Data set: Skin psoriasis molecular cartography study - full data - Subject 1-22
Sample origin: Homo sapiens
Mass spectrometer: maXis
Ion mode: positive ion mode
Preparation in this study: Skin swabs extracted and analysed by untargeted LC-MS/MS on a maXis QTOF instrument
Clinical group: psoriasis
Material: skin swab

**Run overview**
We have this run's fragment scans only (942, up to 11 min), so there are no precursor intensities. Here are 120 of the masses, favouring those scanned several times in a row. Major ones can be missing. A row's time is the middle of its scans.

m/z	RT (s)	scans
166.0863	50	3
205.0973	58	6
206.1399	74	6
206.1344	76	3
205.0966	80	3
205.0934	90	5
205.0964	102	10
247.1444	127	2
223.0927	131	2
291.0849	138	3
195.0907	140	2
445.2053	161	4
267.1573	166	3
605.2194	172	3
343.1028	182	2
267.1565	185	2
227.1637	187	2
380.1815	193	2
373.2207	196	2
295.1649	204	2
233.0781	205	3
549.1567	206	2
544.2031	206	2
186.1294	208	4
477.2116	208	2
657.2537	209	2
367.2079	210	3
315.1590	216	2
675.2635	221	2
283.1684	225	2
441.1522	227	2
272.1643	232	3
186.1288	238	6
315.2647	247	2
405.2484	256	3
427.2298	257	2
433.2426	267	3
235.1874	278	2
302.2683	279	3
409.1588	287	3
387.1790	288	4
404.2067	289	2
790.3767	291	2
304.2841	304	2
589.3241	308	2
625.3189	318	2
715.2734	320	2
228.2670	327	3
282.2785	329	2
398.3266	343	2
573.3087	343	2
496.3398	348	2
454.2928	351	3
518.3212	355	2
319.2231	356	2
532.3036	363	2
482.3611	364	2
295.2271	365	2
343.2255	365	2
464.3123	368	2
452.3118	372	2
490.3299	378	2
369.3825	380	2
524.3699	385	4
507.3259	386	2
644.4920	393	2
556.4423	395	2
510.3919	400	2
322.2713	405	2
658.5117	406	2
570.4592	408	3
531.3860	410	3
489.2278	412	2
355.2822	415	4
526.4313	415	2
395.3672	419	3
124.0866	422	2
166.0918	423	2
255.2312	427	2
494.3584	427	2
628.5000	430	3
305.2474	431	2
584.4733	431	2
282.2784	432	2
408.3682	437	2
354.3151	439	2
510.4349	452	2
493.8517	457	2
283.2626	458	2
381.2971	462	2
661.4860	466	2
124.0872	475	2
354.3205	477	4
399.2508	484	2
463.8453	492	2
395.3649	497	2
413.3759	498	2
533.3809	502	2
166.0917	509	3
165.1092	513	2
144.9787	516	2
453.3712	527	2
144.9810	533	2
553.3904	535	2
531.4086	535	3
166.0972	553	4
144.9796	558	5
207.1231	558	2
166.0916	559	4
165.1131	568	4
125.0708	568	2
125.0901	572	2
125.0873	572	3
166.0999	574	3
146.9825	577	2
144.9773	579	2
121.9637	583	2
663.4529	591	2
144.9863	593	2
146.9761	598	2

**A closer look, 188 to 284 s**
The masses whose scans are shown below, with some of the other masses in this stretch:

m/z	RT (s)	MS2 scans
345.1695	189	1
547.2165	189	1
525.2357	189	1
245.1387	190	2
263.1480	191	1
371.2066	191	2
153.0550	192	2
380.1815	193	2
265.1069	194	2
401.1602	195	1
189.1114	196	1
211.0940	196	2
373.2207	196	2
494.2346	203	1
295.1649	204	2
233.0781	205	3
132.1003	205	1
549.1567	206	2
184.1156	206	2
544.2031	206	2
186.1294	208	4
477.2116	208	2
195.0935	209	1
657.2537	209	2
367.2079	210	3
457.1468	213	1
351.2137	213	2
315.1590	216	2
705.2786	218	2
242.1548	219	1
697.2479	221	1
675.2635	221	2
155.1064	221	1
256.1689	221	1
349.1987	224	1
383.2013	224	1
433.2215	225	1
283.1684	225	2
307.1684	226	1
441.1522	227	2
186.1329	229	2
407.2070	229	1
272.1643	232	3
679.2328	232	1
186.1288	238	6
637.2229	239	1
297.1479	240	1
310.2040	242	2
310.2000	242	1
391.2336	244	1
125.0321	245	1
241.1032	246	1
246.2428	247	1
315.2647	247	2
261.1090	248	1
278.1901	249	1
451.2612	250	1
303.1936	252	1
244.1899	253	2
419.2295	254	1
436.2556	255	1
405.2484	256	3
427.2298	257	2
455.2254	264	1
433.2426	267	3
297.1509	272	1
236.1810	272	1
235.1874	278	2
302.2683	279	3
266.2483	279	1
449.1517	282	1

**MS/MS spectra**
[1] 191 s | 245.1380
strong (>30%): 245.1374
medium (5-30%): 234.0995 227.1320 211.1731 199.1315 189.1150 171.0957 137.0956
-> Tentative composition C12H21O5+. A better scan would help confirm this.

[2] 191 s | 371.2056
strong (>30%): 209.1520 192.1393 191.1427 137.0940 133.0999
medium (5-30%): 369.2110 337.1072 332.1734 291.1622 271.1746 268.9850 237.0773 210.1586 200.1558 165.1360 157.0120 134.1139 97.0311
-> Tentative composition C19H31O7+. Confidence 0.86.
Peak formulas, by exact mass: 133.0999 C10H13+; 157.0120 C6H5O5+; 191.1427 C13H19O+; 200.1558 C15H20+•; 209.1520 C13H21O2+

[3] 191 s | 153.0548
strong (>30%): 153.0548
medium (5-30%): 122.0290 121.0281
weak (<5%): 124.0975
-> Ion C8H9O3+, likely [M+H]+ of C8H8O3; structure open. Confidence 0.88.
Peak formulas, by exact mass: 121.0281 C7H5O2+; 153.0548 C8H9O3+ (precursor)
Structure candidates for C8H8O3 [M+H]+, most likely first: Methyl salicylate, COC(=O)c1ccccc1O 0.37; something else 0.63

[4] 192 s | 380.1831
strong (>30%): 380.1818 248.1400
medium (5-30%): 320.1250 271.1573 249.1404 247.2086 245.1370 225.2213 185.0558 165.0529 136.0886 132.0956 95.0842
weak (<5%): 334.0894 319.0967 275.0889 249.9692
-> Likely CCCCCC(=O)Cc1cnc2ccn(C3OC(CO)C(O)C3O)c(=O)n12 (C18H25N3O6, [M+H]+). Confidence 0.71. Class: Pyrimidine nucleosides. A better scan would help confirm this.
Peak formulas, by exact mass: 95.0842 C7H11+; 185.0558 C7H9N2O4+; 245.1370 C12H21O5+; 248.1400 C13H18N3O2+; 320.1250 C15H18N3O5+; 380.1818 C18H26N3O6+ (precursor)
Structure candidates for C18H25N3O6 [M+H]+, most likely first: CCCCCC(=O)Cc1cnc2ccn(C3OC(CO)C(O)C3O)c(=O)n12 0.71; something else 0.29

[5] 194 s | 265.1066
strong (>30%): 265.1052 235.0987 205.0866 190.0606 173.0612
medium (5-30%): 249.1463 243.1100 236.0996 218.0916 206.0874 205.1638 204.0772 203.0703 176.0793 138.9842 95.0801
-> The ion is C14H17O5+. A better scan would help confirm this.

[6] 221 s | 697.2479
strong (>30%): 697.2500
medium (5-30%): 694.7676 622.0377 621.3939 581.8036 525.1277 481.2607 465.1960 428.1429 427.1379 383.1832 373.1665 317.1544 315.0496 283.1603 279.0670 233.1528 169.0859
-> The ion is C34H42NaO14+. Confidence 0.97. Class: Lignan glycosides. Another ion of the same compound would help confirm this.
Peak formulas, by exact mass: 169.0859 C9H13O3+; 373.1665 C21H25O6+; 481.2607 C29H37O6+; 697.2500 C34H42NaO14+ (precursor)

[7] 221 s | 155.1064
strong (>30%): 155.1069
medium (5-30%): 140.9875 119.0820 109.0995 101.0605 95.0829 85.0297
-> Tentative composition C9H15O2+. A better scan would help confirm this.

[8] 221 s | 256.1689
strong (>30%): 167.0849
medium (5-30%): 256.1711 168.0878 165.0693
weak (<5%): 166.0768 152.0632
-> The ion is C17H22NO+. Confidence 0.99. Class: Benzene and substituted derivatives.
Peak formulas, by exact mass: 167.0849 C13H11+; 256.1711 C17H22NO+ (precursor)

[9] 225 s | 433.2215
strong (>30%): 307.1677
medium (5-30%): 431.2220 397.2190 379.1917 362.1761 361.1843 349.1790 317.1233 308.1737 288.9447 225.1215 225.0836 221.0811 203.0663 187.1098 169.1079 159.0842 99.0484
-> Tentative composition C24H33O7+. A better scan would help confirm this. Confidence 0.70.
Peak formulas, by exact mass: 221.0811 C12H13O4+; 307.1677 C21H23O2+; 349.1790 C23H25O3+; 379.1917 C24H27O4+
Structure candidates for C24H32O7 [M+H]+, most likely first: CCOC(=O)OC1(C(=O)CO)CCC2C3CCC4=CC(=O)C=CC4(C)C3C(O)CC21C 0.12; CC12CCC(O)CC1(O)CCC1C2C(=O)C(O)C2(C)C(c3ccc(=O)oc3)CCC12O 0.03; something else 0.85

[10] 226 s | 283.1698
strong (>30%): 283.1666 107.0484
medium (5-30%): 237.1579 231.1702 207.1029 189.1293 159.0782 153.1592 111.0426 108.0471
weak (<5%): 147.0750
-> Tentative composition C19H23O2+. A better scan would help confirm this. Confidence 0.85.
Peak formulas, by exact mass: 107.0484 C7H7O+; 283.1666 C19H23O2+ (precursor)

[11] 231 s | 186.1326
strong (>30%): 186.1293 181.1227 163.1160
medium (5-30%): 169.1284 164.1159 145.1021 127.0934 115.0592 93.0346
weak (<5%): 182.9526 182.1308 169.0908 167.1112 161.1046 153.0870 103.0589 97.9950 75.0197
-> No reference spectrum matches. No formula scored well.

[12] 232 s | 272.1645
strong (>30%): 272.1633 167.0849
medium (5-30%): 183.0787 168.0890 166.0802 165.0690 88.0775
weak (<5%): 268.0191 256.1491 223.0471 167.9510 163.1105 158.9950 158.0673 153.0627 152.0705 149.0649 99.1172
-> The ion is C17H22NO2+. Confidence 0.98. Class: Benzene and substituted derivatives. A better scan would help confirm this.
Peak formulas, by exact mass: 99.1172 C7H15+; 167.0849 C13H11+; 272.1633 C17H22NO2+ (precursor)

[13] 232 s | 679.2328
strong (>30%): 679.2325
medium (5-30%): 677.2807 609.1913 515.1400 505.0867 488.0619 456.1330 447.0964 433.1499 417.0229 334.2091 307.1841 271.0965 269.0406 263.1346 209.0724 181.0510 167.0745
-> Tentative composition C34H40NaO13+. Another ion of the same compound would help confirm this.

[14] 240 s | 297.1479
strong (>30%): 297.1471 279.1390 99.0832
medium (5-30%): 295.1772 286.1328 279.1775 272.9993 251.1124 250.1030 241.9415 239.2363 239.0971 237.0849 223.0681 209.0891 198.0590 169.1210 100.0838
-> Tentative composition C19H21O3+.

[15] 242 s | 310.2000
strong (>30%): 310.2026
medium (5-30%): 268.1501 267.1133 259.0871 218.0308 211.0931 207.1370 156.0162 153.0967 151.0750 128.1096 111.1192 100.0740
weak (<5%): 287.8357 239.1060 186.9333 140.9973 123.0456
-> Tentative composition C17H28NO4+. A better scan would help confirm this.

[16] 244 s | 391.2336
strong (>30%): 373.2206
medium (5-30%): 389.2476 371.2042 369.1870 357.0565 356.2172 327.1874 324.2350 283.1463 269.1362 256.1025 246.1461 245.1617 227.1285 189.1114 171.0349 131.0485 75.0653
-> Tentative composition C19H35O8+.
Peak formulas, by exact mass: 131.0485 C9H7O+; 189.1114 C9H17O4+; 227.1285 C12H19O4+; 356.2172 C19H32O6+•; 373.2206 C19H33O7+

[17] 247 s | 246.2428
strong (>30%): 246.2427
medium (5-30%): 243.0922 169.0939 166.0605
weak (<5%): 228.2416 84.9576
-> Tentative composition C14H32NO2+.

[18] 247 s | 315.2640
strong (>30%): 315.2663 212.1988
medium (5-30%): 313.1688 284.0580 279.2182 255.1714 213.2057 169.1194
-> Tentative composition C17H35N2O3+. A better scan would help confirm this.

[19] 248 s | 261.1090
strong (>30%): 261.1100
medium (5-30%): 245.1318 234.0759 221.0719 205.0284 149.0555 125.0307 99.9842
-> Tentative composition C13H18NaO4+. A better scan would help confirm this.

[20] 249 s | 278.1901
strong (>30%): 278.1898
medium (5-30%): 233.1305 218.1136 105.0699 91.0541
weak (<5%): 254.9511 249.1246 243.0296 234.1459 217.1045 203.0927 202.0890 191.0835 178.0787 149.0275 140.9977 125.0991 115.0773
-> The ion is C20H24N+.

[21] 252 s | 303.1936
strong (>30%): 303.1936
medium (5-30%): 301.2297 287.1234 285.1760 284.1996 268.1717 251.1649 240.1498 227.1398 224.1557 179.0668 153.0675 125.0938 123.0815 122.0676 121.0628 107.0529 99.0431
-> Tentative composition C19H27O3+. A better scan would help confirm this.

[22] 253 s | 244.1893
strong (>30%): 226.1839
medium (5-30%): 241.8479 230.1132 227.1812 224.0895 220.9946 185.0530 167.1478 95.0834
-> Tentative composition C13H26NO3+. A better scan would help confirm this. Much of the strong signal is not assigned to this ion.

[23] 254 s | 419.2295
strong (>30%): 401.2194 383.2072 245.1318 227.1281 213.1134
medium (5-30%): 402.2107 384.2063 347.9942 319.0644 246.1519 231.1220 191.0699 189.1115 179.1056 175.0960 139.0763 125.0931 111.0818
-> Tentative composition C20H35O9+.
Peak formulas, by exact mass: 139.0763 C8H11O2+; 175.0960 C8H15O4+; 179.1056 C11H15O2+; 189.1115 C9H17O4+; 191.0699 C11H11O3+; 213.1134 C11H17O4+; 227.1281 C12H19O4+; 231.1220 C11H19O5+; 383.2072 C20H31O7+; 401.2194 C20H33O8+

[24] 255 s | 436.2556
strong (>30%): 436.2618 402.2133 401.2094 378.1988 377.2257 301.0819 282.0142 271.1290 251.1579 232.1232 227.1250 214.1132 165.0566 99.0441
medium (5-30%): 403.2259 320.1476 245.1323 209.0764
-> The ion is C20H38NO9+. A better scan would help confirm this.

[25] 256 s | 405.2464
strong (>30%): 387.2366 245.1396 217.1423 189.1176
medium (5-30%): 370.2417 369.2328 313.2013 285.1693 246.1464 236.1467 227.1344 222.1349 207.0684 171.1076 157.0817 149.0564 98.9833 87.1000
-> Ion C21H35F2O5+, likely [M+H]+ of C21H34F2O5; structure open. A better scan would help confirm this. Confidence 0.72.
Peak formulas, by exact mass: 157.0817 C9H11F2+; 217.1423 C11H21O4+; 245.1396 C12H21O5+; 285.1693 C15H25O5+; 313.2013 C17H29O5+; 387.2366 C21H33F2O4+
Structure candidates for C21H34F2O5 [M+H]+, most likely first: cobiprostone, CCC(C)CC(F)(F)C1(O)CCC2C(CC(=O)C2CCCCCCC(=O)O)O1 0.34; something else 0.66

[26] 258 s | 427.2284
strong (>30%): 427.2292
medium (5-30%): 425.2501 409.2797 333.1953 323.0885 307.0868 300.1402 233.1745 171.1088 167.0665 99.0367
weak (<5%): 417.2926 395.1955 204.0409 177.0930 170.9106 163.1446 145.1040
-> Comes out with scan 25, and the two masses fit one molecule, C21H34F2O5, as [M+H]+ there and [M+Na]+ here. Going by this scan only: The ion is C20H36NaO8+. Another ion of the same compound would help confirm this.

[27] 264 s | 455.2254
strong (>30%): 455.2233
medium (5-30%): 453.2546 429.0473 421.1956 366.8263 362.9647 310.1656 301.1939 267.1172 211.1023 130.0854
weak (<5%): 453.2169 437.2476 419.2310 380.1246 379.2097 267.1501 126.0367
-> Tentative composition C21H36NaO9+. Another ion of the same compound would help confirm this.

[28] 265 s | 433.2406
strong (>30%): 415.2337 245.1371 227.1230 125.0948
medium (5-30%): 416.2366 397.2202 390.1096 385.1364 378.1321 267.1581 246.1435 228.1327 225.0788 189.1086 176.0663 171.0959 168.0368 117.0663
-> Tentative composition C21H37O9+.
Peak formulas, by exact mass: 125.0948 C8H13O+; 245.1371 C12H21O5+; 267.1581 C15H23O4+; 397.2202 C21H33O7+; 415.2337 C21H35O8+

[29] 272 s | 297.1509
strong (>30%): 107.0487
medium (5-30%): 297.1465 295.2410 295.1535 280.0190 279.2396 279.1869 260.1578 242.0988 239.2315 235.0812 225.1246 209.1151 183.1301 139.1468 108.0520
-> Ion C19H21O3+, likely [M+H]+ of C19H20O3; structure open. A better scan would help confirm this. Confidence 0.75.
Peak formulas, by exact mass: 107.0487 C7H7O+; 297.1465 C19H21O3+ (precursor)

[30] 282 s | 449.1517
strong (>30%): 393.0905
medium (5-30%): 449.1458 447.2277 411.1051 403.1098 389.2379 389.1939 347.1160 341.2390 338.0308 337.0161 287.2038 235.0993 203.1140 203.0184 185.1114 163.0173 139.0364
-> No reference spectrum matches. No formula scored well. Precursor loses C2H6O to 403.1098, C4H8 to 393.0905.

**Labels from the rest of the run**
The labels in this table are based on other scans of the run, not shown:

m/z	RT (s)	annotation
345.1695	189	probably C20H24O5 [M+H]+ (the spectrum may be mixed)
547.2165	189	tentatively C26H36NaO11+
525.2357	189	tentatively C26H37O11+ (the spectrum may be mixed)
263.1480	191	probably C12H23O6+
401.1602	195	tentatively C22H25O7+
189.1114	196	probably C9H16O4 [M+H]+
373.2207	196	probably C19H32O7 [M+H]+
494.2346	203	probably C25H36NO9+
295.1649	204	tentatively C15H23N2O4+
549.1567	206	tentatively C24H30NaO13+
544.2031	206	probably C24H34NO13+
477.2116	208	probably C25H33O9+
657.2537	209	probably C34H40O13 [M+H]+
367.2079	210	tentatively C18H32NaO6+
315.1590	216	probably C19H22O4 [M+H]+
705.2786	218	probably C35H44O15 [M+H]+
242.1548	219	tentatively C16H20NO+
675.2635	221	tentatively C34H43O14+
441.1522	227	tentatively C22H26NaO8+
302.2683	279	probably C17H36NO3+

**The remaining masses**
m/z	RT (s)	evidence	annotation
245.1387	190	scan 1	tentatively C12H21O5+
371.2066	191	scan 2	tentatively C19H31O7+
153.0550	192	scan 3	probably C8H8O3 [M+H]+
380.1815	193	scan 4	likely CCCCCC(=O)Cc1cnc2ccn(C3OC(CO)C(O)C3O)c(=O)n12, C18H25N3O6 [M+H]+
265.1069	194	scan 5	probably C14H17O5+
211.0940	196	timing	probably [M+Na]+ of the molecule that gives 189.1114 (C9H16O4)
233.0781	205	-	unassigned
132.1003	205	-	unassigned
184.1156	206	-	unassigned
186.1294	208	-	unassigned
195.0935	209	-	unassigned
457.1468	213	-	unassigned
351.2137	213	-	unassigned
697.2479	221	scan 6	probably C34H42NaO14+
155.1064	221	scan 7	tentatively C9H15O2+
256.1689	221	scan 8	C17H22NO+
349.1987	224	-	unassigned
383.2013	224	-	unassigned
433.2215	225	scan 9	tentatively C24H33O7+
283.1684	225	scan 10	tentatively C19H23O2+
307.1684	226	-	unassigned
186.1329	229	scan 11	unassigned
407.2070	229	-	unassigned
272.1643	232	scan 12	probably C17H22NO2+
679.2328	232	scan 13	tentatively C34H40NaO13+
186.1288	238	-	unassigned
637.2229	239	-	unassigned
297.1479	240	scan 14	tentatively C19H21O3+
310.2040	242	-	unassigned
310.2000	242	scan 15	tentatively C17H28NO4+
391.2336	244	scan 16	tentatively C19H35O8+
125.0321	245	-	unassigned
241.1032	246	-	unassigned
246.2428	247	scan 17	tentatively C14H32NO2+
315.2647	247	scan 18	tentatively C17H35N2O3+
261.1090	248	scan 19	tentatively C13H18NaO4+
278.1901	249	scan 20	probably C20H24N+
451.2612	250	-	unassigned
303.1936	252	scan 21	tentatively C19H27O3+
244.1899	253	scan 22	tentatively C13H26NO3+ (the spectrum may be mixed)
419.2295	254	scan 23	tentatively C20H35O9+
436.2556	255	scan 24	probably C20H38NO9+
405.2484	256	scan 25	probably C21H34F2O5 [M+H]+
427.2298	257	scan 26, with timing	probably C20H36NaO8+, though it may just be [M+Na]+ of the molecule that gives 405.2484 (C21H34F2O5)
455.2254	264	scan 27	tentatively C21H36NaO9+
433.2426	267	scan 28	tentatively C21H37O9+
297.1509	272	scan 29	probably C19H20O3 [M+H]+
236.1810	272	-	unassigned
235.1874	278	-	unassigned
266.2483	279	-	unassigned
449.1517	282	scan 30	unassigned

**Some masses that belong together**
- At 196 s, 2 masses probably come from one molecule, C9H16O4: 189.1114 [M+H]+ and 211.0940 [M+Na]+.